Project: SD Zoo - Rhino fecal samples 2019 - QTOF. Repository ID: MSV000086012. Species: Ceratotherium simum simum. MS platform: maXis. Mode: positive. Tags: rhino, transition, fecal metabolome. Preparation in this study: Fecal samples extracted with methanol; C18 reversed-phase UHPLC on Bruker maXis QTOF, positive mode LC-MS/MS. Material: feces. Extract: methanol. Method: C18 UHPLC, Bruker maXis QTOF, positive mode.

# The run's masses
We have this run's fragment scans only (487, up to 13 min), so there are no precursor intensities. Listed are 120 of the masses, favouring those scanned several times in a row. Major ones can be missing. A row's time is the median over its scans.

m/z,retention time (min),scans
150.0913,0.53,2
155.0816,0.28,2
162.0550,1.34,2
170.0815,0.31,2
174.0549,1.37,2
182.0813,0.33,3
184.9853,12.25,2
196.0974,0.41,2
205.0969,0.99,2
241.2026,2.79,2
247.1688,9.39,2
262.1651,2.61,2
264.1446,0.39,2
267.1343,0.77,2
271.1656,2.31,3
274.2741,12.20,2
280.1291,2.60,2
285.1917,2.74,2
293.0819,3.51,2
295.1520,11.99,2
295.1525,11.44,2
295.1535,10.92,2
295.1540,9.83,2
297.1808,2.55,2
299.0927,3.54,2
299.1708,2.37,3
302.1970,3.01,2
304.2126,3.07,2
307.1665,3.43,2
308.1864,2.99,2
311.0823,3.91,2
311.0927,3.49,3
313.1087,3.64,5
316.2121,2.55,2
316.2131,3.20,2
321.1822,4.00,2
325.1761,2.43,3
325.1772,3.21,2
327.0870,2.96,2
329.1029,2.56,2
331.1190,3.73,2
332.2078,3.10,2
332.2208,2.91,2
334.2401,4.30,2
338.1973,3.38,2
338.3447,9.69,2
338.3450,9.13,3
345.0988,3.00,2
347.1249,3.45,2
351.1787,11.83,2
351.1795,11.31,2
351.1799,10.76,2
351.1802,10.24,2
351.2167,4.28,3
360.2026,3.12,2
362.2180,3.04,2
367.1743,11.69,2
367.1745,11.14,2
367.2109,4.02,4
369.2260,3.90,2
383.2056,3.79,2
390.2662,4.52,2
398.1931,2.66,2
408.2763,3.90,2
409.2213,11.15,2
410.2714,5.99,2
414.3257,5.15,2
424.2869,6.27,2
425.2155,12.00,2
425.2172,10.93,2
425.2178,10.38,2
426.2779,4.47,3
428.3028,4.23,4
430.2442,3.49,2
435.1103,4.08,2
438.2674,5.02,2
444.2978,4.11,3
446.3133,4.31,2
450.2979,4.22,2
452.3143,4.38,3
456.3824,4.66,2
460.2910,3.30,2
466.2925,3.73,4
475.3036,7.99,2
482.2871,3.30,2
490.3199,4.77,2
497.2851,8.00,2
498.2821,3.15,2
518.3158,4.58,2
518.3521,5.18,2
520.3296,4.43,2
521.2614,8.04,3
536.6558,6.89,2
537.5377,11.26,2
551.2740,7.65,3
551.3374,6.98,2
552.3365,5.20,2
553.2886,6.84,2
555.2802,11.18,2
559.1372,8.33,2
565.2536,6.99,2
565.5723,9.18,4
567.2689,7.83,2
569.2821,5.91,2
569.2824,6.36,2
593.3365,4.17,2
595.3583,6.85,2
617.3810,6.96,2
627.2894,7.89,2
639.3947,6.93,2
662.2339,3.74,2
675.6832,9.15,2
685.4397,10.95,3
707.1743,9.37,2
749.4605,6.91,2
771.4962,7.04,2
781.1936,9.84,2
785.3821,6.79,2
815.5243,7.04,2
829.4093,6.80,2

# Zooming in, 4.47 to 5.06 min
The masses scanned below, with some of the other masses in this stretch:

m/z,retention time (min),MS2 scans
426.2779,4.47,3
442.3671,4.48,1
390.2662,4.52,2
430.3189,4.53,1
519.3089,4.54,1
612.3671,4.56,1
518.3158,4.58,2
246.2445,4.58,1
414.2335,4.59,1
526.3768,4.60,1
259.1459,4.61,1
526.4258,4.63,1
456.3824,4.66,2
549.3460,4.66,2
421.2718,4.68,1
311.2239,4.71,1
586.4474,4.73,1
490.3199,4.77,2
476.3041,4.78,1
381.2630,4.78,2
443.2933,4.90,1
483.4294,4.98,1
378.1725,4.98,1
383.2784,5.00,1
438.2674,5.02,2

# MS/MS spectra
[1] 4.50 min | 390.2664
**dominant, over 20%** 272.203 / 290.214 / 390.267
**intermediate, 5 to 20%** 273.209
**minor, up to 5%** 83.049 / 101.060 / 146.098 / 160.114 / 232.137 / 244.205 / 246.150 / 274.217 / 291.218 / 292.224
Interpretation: C23H36NO4+; most likely C23H35NO4 as [M+H]+. No structure assigned. (p = 0.80).
Annotated peaks:
- 390.267 = precursor
- 290.214 = C18H28NO2+
- 274.217 = C18H28NO+
- 272.203 = C18H26NO+
- 246.150 = C15H20NO2+
- 244.205 = C17H26N+
- 101.060 = C5H9O2+

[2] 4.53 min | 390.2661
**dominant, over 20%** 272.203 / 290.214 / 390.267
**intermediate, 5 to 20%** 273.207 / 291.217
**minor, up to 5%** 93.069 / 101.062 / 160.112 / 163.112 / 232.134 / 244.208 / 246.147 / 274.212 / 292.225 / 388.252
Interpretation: C23H36NO4+; most likely C23H35NO4 as [M+H]+. No structure assigned. (p = 0.78).
Annotated peaks:
- 390.267 = precursor
- 292.225 = C18H30NO2+ (C5H6O2 lost)
- 290.214 = C18H28NO2+
- 272.203 = C18H26NO+
- 246.147 = C15H20NO2+
- 244.208 = C17H26N+

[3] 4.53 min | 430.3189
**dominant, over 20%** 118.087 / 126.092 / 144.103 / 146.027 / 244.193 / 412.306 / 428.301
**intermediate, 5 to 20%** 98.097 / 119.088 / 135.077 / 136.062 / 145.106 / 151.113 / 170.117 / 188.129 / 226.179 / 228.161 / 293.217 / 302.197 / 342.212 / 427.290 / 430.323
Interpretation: Losses from the precursor: H2O to 412.306. Small ions: 151.113 C10H15O+, 144.103 C7H14NO2+, 118.087 C5H12NO2+, 98.097 C6H12N+.

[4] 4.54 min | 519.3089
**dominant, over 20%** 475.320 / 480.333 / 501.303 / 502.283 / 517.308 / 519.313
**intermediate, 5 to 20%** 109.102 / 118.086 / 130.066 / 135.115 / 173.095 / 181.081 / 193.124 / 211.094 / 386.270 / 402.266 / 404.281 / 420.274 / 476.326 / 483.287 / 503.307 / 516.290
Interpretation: Losses from the precursor: NH3 to 502.283, 2 H2O to 483.287, CO2 to 475.320. Small ions: 130.066 C9H8N+, 118.086 C5H12NO2+, 109.102 C8H13+.

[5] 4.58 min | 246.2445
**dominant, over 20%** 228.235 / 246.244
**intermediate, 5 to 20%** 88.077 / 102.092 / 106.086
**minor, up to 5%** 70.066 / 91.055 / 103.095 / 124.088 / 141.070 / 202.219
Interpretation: Composition C14H32NO2+; not identified further.

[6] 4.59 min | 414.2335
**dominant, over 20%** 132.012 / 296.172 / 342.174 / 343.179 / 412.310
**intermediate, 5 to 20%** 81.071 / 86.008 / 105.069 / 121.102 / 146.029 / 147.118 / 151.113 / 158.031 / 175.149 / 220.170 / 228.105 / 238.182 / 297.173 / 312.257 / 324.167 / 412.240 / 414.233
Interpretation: C21H36NO5S+; most likely C21H35NO5S as [M+H]+. No structure assigned. (p = 0.72).
Annotated peaks:
- 414.233 = precursor
- 342.174 = C17H28NO4S+ (C4H8O lost)
- 238.182 = C14H24NO2+
- 228.105 = C11H18NO2S+
- 220.170 = C14H22NO+
- 175.149 = C13H19+
- 151.113 = C10H15O+
- 147.118 = C11H15+
- 132.012 = C4H6NO2S+
- 121.102 = C9H13+
- 105.069 = C8H9+
- 81.071 = C6H9+

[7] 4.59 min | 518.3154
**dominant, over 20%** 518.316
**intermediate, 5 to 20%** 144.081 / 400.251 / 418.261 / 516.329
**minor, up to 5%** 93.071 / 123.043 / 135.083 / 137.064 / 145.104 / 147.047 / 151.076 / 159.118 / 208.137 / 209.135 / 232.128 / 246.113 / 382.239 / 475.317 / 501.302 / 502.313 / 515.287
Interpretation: Small ions: 159.118 C12H15+, 144.081 C10H10N+.

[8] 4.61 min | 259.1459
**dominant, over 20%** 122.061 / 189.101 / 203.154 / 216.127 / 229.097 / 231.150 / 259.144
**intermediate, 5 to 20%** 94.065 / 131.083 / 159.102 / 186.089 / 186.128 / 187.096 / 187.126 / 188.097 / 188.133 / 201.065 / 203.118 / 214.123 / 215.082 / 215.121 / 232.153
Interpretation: C15H19N2O2+; most likely C15H18N2O2 as [M+H]+. No structure assigned. A better scan would help confirm this. (p = 0.72).
Structure candidates for C15H18N2O2 [M+H]+, most likely first:
- CCC1=C(C)C(=O)NC1=Cc1[nH]c(C=O)c(C)c1C, p=0.10
- none of these, p=0.90
Annotated peaks:
- 259.144 = precursor
- 231.150 = C14H19N2O+ (CO lost)
- 229.097 = C13H13N2O2+ (C2H6 lost)
- 215.082 = C12H11N2O2+ (C3H8 lost)
- 214.123 = C14H16NO+ (CH3NO lost)
- 203.154 = C13H19N2+ (C2O2 lost)
- 203.118 = C12H15N2O+ (C3H4O lost)
- 201.065 = C11H9N2O2+ (C4H10 lost)
- 189.101 = C11H13N2O+ (C4H6O lost)
- 186.128 = C13H16N+ (C2H3NO2 lost)
- 122.061 = C7H8NO+
- 94.065 = C6H8N+

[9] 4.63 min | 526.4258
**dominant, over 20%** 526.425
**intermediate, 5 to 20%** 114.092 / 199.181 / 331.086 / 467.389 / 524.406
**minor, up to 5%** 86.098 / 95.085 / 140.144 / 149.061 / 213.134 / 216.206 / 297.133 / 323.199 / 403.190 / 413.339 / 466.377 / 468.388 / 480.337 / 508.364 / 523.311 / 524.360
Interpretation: Small ions: 140.144 C9H18N+.

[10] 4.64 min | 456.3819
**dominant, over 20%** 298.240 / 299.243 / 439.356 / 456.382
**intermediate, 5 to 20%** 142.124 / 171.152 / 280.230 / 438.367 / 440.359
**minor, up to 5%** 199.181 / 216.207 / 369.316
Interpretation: C25H50N3O4+; most likely C25H49N3O4 as [M+H]+. No structure assigned. (p = 0.86).
Annotated peaks:
- 456.382 = precursor
- 439.356 = C25H47N2O4+ (NH3 lost)
- 438.367 = C25H48N3O3+ (H2O lost)
- 298.240 = C17H32NO3+
- 216.207 = C11H26N3O+
- 199.181 = C11H23N2O+
- 142.124 = C8H16NO+

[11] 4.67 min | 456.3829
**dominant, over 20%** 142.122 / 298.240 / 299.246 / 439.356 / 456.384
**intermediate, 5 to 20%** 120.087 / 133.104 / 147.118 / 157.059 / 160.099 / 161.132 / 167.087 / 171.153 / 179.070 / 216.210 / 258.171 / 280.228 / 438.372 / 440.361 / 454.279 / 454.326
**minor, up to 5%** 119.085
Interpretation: C25H50N3O4+; most likely C25H49N3O4 as [M+H]+. No structure assigned. (p = 0.81). Class: Fatty Acyls.
Annotated peaks:
- 456.384 = precursor
- 439.356 = C25H47N2O4+ (NH3 lost)
- 438.372 = C25H48N3O3+ (H2O lost)
- 298.240 = C17H32NO3+
- 280.228 = C17H30NO2+
- 258.171 = C13H24NO4+
- 179.070 = C10H11O3+
- 167.087 = C13H11+
- 161.132 = C12H17+
- 147.118 = C11H15+
- 142.122 = C8H16NO+
- 119.085 = C9H11+

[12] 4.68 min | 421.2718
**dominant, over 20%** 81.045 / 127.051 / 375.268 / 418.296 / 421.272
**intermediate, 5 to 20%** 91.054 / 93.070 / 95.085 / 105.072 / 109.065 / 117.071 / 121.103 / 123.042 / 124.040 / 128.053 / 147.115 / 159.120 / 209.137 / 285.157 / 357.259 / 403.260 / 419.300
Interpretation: Losses from the precursor: H2O to 403.260, CH2O2 to 375.268. Small ions: 117.071 C9H9+, 93.070 C7H9+, 81.045 C4H5N2+.

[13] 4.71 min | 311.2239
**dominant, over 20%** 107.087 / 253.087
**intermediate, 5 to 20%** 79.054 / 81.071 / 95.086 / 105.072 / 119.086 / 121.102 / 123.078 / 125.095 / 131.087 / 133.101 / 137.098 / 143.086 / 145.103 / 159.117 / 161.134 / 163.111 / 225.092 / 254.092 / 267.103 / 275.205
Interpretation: Best ion formula, uncertain: C18H31O4+. A better scan would help confirm this. Some main peaks are unassigned, so the spectrum may be mixed.

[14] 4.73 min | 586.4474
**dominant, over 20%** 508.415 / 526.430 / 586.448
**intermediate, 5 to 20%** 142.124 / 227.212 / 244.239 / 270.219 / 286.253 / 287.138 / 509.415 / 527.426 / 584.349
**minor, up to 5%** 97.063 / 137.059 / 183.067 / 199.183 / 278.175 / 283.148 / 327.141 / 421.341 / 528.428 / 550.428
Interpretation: Losses from the precursor: 2 H2O to 550.428, C2H4O2 to 526.430.

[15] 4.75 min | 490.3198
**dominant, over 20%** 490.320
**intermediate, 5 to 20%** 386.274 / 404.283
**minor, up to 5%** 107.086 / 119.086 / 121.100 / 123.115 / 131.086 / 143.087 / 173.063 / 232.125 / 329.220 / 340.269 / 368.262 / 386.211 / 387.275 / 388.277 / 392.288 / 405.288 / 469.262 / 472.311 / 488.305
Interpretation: Best ion formula, uncertain: C28H44NO6+. A better scan would help confirm this.

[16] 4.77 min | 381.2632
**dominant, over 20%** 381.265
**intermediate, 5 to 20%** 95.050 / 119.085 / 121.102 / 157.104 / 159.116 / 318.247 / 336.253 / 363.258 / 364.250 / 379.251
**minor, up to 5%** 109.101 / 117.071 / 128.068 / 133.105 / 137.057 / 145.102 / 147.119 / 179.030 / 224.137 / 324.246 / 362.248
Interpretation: Best ion formula, uncertain: C22H37O5+.

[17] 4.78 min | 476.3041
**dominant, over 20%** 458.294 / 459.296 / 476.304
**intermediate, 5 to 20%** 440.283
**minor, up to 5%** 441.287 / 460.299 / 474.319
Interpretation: C27H42NO6+; most likely C27H41NO6 as [M+H]+. No structure assigned. (p = 0.86).
Annotated peaks:
- 476.304 = precursor
- 458.294 = C27H40NO5+ (H2O lost)
- 440.283 = C27H38NO4+ (2 H2O lost)

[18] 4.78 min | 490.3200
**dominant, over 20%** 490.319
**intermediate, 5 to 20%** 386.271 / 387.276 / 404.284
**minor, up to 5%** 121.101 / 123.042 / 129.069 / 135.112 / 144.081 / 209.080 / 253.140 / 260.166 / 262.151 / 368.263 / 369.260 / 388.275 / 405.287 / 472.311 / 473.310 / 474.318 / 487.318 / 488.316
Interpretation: Best ion formula, uncertain: C28H44NO6+. A better scan would help confirm this. (p = 0.71).
Annotated peaks:
- 404.284 = C24H38NO4+ (C4H6O2 lost)
- 386.271 = C24H36NO3+
- 260.166 = C16H22NO2+
- 209.080 = C11H13O4+
- 144.081 = C10H10N+
- 129.069 = C10H9+
- 121.101 = C9H13+

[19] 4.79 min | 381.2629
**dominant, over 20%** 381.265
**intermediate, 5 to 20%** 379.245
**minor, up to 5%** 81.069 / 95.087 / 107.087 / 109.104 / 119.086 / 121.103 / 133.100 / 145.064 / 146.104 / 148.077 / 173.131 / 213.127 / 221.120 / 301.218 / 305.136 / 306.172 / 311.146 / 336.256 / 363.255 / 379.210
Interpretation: Best ion formula, uncertain: C20H38NaO5+. A better scan would help confirm this.

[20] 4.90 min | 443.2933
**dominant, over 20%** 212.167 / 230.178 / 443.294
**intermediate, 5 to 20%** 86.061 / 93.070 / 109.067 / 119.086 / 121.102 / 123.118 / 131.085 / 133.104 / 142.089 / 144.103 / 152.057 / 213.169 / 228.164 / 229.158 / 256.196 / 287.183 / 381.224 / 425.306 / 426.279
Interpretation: Small ions: 123.118 C9H15+, 121.102 C9H13+, 119.086 C9H11+, 93.070 C7H9+, 86.061 C4H8NO+.

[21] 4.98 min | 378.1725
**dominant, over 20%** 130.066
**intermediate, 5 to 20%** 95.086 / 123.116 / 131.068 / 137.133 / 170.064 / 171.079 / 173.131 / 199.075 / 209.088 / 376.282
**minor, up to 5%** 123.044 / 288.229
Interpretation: Small ions: 137.133 C10H17+, 130.066 C9H8N+, 95.086 C7H11+. Possible markers: 130.066 (indole methylene).

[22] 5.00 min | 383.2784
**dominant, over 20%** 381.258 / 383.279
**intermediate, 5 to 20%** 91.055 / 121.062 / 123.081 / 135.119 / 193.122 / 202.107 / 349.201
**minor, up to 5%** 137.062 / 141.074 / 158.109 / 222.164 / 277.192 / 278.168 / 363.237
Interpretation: Composition C22H39O5+; not identified further. A better scan would help confirm this.

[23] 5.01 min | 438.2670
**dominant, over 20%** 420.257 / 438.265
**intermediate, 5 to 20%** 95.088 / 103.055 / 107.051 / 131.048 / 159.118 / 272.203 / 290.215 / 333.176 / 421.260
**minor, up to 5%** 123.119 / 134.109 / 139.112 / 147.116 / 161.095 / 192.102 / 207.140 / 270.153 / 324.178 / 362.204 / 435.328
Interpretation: Best ion formula, uncertain: C27H36NO4+. A better scan would help confirm this. (p = 0.77).
Annotated peaks:
- 438.265 = precursor
- 420.257 = C27H34NO3+ (H2O lost)
- 324.178 = C24H22N+
- 272.203 = C18H26NO+
- 207.140 = C13H19O2+
- 192.102 = C11H14NO2+
- 161.095 = C11H13O+
- 159.118 = C12H15+
- 147.116 = C11H15+
- 139.112 = C9H15O+
- 131.048 = C9H7O+
- 103.055 = C8H7+

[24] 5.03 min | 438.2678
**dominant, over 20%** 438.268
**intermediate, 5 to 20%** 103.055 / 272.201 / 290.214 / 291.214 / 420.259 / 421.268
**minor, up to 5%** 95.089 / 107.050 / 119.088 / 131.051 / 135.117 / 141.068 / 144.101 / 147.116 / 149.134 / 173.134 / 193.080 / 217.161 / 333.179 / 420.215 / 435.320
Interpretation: Best ion formula, uncertain: C27H36NO4+. A better scan would help confirm this.

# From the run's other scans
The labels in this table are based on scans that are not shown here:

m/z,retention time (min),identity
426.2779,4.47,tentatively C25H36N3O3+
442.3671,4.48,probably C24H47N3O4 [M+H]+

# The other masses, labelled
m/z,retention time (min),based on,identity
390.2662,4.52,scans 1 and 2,probably C23H35NO4 [M+H]+
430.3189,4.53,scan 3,unlabelled
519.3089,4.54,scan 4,unlabelled
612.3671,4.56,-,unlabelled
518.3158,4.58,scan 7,unlabelled
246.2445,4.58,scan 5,probably C14H32NO2+
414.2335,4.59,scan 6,probably C21H35NO5S [M+H]+
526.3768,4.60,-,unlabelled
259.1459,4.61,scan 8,probably C15H18N2O2 [M+H]+
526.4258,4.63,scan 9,unlabelled
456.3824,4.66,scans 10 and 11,probably C25H49N3O4 [M+H]+
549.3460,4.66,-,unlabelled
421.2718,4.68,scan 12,unlabelled
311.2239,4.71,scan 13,tentatively C18H31O4+ (the spectrum may be mixed)
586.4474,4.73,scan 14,unlabelled
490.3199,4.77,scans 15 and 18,tentatively C28H44NO6+
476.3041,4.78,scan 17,probably C27H41NO6 [M+H]+
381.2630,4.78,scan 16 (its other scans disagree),tentatively C22H37O5+
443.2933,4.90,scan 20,unlabelled
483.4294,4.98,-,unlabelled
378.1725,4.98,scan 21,unlabelled
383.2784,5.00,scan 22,probably C22H39O5+
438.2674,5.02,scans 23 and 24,tentatively C27H36NO4+